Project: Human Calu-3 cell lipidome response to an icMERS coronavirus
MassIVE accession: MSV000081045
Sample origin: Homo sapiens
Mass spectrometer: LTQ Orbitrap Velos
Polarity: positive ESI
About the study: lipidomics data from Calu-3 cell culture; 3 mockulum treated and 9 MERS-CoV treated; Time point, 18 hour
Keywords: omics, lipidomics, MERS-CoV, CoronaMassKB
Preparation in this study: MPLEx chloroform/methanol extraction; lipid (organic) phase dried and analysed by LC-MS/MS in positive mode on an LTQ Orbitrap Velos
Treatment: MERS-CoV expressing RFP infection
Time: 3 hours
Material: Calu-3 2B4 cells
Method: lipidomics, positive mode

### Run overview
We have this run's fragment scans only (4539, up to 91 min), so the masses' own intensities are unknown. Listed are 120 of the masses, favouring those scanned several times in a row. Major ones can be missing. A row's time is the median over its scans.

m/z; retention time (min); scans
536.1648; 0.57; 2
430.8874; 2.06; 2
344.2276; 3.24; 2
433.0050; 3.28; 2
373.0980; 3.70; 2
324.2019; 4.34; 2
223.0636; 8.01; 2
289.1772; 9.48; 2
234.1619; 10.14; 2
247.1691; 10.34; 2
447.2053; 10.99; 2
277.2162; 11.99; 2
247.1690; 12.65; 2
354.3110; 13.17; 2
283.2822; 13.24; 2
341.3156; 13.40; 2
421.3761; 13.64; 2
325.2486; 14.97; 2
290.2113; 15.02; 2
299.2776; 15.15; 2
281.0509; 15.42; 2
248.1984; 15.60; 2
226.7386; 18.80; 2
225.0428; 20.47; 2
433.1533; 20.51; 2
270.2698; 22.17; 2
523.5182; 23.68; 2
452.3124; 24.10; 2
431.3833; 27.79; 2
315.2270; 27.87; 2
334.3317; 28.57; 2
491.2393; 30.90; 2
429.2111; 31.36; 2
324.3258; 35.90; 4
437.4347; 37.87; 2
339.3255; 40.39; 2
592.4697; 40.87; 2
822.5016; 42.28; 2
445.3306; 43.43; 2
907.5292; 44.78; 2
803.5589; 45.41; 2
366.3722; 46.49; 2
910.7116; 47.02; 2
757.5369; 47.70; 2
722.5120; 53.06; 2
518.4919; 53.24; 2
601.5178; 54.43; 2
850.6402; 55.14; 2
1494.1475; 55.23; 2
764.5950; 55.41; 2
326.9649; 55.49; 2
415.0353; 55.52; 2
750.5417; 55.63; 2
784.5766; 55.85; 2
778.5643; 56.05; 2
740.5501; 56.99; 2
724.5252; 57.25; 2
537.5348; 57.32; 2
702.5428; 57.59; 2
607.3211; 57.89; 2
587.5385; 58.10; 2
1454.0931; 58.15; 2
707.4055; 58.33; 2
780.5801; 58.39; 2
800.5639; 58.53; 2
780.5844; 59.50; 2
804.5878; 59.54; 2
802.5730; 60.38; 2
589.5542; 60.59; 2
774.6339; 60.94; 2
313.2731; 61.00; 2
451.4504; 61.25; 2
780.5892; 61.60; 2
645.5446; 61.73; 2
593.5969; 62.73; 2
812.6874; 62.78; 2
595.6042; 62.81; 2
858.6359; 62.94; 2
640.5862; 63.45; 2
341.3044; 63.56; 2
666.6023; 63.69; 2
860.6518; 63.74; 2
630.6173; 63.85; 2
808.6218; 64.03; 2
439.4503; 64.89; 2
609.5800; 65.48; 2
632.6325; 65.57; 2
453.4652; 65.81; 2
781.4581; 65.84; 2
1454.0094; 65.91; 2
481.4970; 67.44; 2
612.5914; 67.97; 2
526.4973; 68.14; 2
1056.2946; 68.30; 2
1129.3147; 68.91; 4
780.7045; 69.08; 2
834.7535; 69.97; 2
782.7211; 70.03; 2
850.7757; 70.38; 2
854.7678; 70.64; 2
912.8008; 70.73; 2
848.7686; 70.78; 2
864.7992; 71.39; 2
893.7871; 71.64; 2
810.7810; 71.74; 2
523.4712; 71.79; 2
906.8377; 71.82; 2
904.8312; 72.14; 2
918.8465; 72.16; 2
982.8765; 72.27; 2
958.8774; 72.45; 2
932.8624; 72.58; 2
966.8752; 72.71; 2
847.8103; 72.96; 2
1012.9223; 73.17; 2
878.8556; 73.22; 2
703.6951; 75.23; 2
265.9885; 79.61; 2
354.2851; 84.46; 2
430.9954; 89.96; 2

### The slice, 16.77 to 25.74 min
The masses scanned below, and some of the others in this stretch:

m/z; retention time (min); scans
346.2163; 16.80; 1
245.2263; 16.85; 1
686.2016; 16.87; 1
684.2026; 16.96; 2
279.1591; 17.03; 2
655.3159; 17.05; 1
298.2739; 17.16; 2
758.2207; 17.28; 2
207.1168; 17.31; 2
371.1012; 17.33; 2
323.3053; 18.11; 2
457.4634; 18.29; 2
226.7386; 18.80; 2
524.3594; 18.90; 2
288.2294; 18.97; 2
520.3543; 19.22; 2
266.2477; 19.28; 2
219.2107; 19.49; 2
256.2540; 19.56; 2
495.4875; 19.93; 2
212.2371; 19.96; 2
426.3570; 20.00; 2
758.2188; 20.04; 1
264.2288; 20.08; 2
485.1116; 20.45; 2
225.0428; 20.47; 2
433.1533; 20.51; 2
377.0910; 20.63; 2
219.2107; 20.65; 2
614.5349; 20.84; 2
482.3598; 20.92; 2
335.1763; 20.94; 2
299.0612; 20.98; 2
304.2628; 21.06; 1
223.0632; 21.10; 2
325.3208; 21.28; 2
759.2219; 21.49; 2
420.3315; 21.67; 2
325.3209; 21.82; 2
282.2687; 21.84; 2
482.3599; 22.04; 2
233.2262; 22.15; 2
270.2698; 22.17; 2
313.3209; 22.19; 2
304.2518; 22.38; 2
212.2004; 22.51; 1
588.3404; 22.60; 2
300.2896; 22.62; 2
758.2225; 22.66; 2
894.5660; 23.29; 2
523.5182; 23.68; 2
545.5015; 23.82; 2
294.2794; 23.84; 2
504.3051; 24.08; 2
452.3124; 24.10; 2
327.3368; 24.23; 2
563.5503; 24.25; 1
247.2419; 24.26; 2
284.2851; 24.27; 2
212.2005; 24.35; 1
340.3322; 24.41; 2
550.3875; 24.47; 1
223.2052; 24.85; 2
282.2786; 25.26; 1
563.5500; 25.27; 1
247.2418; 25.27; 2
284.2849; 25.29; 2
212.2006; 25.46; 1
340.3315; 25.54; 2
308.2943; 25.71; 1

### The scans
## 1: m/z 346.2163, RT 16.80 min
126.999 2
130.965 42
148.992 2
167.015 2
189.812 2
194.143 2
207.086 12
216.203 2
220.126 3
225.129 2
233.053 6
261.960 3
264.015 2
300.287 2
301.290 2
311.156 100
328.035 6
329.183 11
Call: Tentative composition C24H28NO+. This scan alone may not settle the call. Some main peaks are unassigned, so the spectrum may be mixed.

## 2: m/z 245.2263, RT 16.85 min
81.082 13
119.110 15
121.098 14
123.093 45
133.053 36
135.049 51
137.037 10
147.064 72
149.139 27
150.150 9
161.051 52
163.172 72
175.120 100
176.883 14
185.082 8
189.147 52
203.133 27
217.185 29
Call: The ion is C18H29+. This scan alone may not settle the call. Some main peaks are unassigned, so the spectrum may be mixed.

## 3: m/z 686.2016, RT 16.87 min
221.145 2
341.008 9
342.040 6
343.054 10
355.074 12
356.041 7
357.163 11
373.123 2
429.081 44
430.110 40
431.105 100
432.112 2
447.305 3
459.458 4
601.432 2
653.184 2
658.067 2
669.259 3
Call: Likely siloxane background ion. This scan alone may not settle the call.

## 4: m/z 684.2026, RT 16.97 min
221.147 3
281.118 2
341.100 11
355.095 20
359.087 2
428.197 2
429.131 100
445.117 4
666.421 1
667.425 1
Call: Likely siloxane background ion. This scan alone may not settle the call.

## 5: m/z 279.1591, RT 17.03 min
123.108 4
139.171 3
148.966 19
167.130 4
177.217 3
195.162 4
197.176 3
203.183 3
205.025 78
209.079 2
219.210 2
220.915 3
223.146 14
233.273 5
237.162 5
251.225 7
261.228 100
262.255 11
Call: The ion is C16H23O4+. This scan alone may not settle the call. Some main peaks are unassigned, so the spectrum may be mixed.

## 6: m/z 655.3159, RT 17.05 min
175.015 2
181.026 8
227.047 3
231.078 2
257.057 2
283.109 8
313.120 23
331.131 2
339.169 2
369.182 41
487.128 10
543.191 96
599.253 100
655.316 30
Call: Neutral losses: C4H8 to 599.253. Tentative formulas, best first: C40H44N2NaO5+ 0.21. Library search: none.

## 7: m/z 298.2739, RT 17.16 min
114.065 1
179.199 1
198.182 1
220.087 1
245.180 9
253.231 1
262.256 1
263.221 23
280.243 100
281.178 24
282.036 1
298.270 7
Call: Tentative composition C18H36NO2+. This scan alone may not settle the call. Some main peaks are unassigned, so the spectrum may be mixed.

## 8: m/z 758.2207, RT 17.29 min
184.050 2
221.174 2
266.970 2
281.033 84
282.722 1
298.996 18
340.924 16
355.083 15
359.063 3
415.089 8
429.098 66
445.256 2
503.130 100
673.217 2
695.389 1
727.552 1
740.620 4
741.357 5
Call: Likely siloxane background ion. This scan alone may not settle the call.

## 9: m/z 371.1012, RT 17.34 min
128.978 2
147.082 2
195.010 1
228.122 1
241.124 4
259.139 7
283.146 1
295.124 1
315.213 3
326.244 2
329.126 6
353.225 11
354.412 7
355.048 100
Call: Likely siloxane background ion. This scan alone may not settle the call.

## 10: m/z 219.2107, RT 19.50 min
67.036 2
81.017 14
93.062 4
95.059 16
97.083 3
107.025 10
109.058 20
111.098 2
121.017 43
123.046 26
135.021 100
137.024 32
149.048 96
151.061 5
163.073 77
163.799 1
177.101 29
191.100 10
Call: The ion is C16H27+. This scan alone may not settle the call. Some main peaks are unassigned, so the spectrum may be mixed.

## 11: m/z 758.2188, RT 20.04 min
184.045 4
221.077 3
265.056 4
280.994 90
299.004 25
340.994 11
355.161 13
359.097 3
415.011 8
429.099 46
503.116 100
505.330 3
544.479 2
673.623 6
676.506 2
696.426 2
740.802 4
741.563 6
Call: Likely siloxane background ion. This scan alone may not settle the call.

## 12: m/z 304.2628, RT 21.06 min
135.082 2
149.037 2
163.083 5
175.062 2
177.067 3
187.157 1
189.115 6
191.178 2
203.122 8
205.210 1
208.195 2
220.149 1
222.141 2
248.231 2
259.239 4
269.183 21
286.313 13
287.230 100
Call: The ion is C20H34NO+. This scan alone may not settle the call. Some main peaks are unassigned, so the spectrum may be mixed.

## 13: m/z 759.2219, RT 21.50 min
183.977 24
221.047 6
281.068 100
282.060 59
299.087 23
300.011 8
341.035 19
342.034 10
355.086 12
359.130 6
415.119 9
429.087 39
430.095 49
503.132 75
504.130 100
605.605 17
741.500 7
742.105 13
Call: Formula: undetermined. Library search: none.

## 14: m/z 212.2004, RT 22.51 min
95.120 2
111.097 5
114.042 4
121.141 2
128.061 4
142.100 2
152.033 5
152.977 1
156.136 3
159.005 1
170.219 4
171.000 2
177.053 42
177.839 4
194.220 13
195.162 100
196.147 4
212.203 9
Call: Tentative composition C13H26NO+.

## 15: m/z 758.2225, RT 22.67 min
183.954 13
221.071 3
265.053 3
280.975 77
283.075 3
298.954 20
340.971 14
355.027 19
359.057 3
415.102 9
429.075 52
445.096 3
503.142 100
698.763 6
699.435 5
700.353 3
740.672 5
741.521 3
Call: Likely siloxane background ion. This scan alone may not settle the call.

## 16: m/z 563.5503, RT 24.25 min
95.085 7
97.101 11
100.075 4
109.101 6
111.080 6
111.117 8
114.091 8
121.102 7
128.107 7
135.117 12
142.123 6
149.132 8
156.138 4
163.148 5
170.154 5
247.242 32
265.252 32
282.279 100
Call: The ion is C36H71N2O2+. Likely class: Fatty Acyls.
Assigned peaks:
95.085: C7H11+
97.101: C7H13+
100.075: C5H10NO+
109.101: C8H13+
111.080: C7H11O+
111.117: C8H15+
114.091: C6H12NO+
121.102: C9H13+
128.107: C7H14NO+
135.117: C10H15+
142.123: C8H16NO+
149.132: C11H17+
163.148: C12H19+
170.154: C10H20NO+
247.242: C18H31+
265.252: C18H33O+
282.279: C18H36NO+

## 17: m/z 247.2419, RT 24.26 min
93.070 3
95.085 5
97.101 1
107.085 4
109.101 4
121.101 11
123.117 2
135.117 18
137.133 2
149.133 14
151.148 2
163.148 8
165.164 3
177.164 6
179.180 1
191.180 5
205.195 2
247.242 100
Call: The ion is C18H31+.
Assigned peaks:
93.070: C7H9+
95.085: C7H11+
97.101: C7H13+
107.085: C8H11+
109.101: C8H13+
121.101: C9H13+
123.117: C9H15+
135.117: C10H15+
137.133: C10H17+
149.133: C11H17+ (C7H14 lost)
151.148: C11H19+ (C7H12 lost)
163.148: C12H19+ (C6H12 lost)
165.164: C12H21+ (C6H10 lost)
177.164: C13H21+ (C5H10 lost)
179.180: C13H23+ (C5H8 lost)
191.180: C14H23+ (C4H8 lost)
205.195: C15H25+ (C3H6 lost)
247.242: precursor

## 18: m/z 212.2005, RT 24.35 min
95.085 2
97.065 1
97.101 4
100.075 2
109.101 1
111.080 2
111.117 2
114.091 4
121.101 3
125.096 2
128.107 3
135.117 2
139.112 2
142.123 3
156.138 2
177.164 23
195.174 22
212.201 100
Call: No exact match. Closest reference: delta-Tridecalactone, CCCCCCCCC1CCCC(=O)O1 ([M+H]+ 213.1849), shifted by -0.9840 (+HN -O). So [M+H]+ of C13H25NO. Likely change: O replaced by NH (such as acid to amide). Treat the relationship as a lead only.
Assigned peaks:
95.085: C7H11+
97.101: C7H13+
100.075: C5H10NO+
109.101: C8H13+
111.117: C8H15+
114.091: C6H12NO+ (C7H14 lost)
125.096: C8H13O+ (C5H13N lost)
128.107: C7H14NO+ (C6H12 lost)
135.117: C10H15+
139.112: C9H15O+ (C4H11N lost)
142.123: C8H16NO+ (C5H10 lost)
156.138: C9H18NO+ (C4H8 lost)
177.164: C13H21+ (H2O + NH3 lost)
195.174: C13H23O+ (NH3 lost)
212.201: precursor

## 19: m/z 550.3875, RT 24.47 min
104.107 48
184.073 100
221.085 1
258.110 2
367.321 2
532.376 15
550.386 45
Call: Level 3: LPC 20:1 | C28H56NO7P | [M+H]+. The chain is known only by its carbons and double bonds.
Assigned peaks:
104.107: C5H14NO+
184.073: C5H15NO4P+
532.376: C28H55NO6P+ (H2O lost)
550.386: precursor

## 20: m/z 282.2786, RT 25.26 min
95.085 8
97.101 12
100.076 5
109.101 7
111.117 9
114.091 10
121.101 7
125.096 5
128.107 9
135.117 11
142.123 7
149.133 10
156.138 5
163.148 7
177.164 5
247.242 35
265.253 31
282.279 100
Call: The ion is C18H36NO+. Likely class: Fatty Acyls.
Assigned peaks:
95.085: C7H11+
97.101: C7H13+
100.076: C5H10NO+
109.101: C8H13+
111.117: C8H15+
114.091: C6H12NO+
121.101: C9H13+
125.096: C8H13O+
128.107: C7H14NO+
135.117: C10H15+
142.123: C8H16NO+
149.133: C11H17+
156.138: C9H18NO+
247.242: C18H31+ (H2O + NH3 lost)
265.253: C18H33O+ (NH3 lost)
282.279: precursor

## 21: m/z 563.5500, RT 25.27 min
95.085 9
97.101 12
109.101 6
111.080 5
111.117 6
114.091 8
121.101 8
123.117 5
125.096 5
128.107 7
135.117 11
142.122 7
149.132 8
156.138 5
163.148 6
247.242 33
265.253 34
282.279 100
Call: The ion is C36H71N2O2+. Likely class: Fatty Acyls.
Assigned peaks:
95.085: C7H11+
97.101: C7H13+
109.101: C8H13+
111.080: C7H11O+
111.117: C8H15+
114.091: C6H12NO+
121.101: C9H13+
123.117: C9H15+
125.096: C8H13O+
128.107: C7H14NO+
135.117: C10H15+
142.122: C8H16NO+
149.132: C11H17+
156.138: C9H18NO+
163.148: C12H19+
247.242: C18H31+
265.253: C18H33O+
282.279: C18H36NO+

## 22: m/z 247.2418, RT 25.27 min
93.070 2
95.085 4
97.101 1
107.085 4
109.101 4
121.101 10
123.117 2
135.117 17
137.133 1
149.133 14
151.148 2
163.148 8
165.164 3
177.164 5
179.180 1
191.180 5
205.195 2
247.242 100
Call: The ion is C18H31+. Possibly formed in the source.
Assigned peaks:
93.070: C7H9+
95.085: C7H11+
97.101: C7H13+
107.085: C8H11+
109.101: C8H13+
121.101: C9H13+
123.117: C9H15+
135.117: C10H15+
137.133: C10H17+
149.133: C11H17+ (C7H14 lost)
151.148: C11H19+ (C7H12 lost)
163.148: C12H19+ (C6H12 lost)
165.164: C12H21+ (C6H10 lost)
177.164: C13H21+ (C5H10 lost)
179.180: C13H23+ (C5H8 lost)
191.180: C14H23+ (C4H8 lost)
205.195: C15H25+ (C3H6 lost)
247.242: precursor

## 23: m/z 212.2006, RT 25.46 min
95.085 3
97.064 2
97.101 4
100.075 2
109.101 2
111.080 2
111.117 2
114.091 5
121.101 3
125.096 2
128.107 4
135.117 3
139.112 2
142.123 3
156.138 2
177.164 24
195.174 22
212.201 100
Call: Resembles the [M+H]+ spectrum of delta-Tridecalactone (CCCCCCCCC1CCCC(=O)O1, m/z 213.1849); the precursor differs by +HN -O. That gives C13H25NO ([M+H]+). Most simply O replaced by NH (such as acid to amide), position undetermined.
Assigned peaks:
95.085: C7H11+
97.101: C7H13+
100.075: C5H10NO+
109.101: C8H13+
111.117: C8H15+
114.091: C6H12NO+ (C7H14 lost)
125.096: C8H13O+ (C5H13N lost)
128.107: C7H14NO+ (C6H12 lost)
135.117: C10H15+
139.112: C9H15O+ (C4H11N lost)
142.123: C8H16NO+ (C5H10 lost)
156.138: C9H18NO+ (C4H8 lost)
177.164: C13H21+ (H2O + NH3 lost)
195.174: C13H23O+ (NH3 lost)
212.201: precursor

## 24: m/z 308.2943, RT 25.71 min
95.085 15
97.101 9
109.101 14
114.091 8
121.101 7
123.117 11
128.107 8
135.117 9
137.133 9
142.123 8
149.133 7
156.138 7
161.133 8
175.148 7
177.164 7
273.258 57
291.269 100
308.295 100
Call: The ion is C20H38NO+.
Assigned peaks:
95.085: C7H11+
97.101: C7H13+
109.101: C8H13+
114.091: C6H12NO+
121.101: C9H13+
123.117: C9H15+
128.107: C7H14NO+
135.117: C10H15+
137.133: C10H17+
142.123: C8H16NO+
149.133: C11H17+
156.138: C9H18NO+
161.133: C12H17+
177.164: C13H21+
273.258: C20H33+ (H2O + NH3 lost)
291.269: C20H35O+ (NH3 lost)
308.295: precursor

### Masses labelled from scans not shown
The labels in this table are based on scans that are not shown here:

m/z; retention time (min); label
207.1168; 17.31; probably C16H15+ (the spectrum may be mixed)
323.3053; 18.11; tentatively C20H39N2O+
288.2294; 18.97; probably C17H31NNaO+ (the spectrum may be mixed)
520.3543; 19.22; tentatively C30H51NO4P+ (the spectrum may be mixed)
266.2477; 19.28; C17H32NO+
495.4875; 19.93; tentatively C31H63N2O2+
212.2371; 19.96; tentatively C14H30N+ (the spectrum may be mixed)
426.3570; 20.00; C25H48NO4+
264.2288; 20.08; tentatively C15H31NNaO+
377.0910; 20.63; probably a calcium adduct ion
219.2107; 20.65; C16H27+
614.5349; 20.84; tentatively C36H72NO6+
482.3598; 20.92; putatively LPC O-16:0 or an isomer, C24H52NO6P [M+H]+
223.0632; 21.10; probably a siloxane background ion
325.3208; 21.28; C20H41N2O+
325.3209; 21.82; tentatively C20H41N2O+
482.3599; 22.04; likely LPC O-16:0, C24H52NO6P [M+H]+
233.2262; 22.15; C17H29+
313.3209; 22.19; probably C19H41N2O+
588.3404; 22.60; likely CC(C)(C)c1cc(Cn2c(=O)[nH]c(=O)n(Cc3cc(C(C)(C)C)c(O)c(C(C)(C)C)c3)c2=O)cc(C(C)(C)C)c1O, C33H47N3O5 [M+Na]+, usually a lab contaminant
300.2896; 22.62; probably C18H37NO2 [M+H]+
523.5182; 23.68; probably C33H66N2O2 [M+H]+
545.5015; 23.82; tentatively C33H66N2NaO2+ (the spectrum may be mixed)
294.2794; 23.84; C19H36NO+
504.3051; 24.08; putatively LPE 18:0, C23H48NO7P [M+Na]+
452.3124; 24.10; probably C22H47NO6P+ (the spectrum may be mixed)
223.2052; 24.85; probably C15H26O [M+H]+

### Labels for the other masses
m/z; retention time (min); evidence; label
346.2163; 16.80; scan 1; tentatively C24H28NO+ (the spectrum may be mixed)
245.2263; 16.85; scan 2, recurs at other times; probably C18H29+ (the spectrum may be mixed) (perhaps background, or a peak's tail)
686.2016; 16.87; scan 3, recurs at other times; probably a siloxane background ion (perhaps background, or a peak's tail)
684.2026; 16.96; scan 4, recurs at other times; probably a siloxane background ion (perhaps background, or a peak's tail)
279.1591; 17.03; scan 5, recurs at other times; probably C16H23O4+ (the spectrum may be mixed) (perhaps background, or a peak's tail)
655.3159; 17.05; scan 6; no label
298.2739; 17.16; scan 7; tentatively C18H36NO2+ (the spectrum may be mixed)
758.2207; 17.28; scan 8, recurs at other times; probably a siloxane background ion (perhaps background, or a peak's tail)
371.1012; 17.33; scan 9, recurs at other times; probably a siloxane background ion (perhaps background, or a peak's tail)
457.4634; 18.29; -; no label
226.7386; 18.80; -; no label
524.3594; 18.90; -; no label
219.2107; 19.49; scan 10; probably C16H27+ (the spectrum may be mixed)
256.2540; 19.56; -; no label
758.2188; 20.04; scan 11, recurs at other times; probably a siloxane background ion (perhaps background, or a peak's tail)
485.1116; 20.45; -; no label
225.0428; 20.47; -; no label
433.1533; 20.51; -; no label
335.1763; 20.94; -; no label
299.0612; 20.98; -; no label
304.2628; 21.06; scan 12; probably C20H34NO+ (the spectrum may be mixed)
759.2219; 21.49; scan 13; no label
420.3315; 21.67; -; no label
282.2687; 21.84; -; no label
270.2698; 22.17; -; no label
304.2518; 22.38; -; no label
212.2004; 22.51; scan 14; tentatively C13H26NO+
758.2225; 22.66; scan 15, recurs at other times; probably a siloxane background ion (perhaps background, or a peak's tail)
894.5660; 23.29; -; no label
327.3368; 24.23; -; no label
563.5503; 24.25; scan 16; C36H71N2O2+
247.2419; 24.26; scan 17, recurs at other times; C18H31+ (perhaps background, or a peak's tail)
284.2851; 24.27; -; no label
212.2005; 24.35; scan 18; probably C13H25NO [M+H]+
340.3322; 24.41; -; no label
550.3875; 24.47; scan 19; LPC 20:1, C28H56NO7P [M+H]+
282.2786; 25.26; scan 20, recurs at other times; C18H36NO+ (perhaps background, or a peak's tail)
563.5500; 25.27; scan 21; C36H71N2O2+
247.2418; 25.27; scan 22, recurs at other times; C18H31+ (perhaps background, or a peak's tail)
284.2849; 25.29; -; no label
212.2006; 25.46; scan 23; probably C13H25NO [M+H]+
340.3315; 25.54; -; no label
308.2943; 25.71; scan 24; C20H38NO+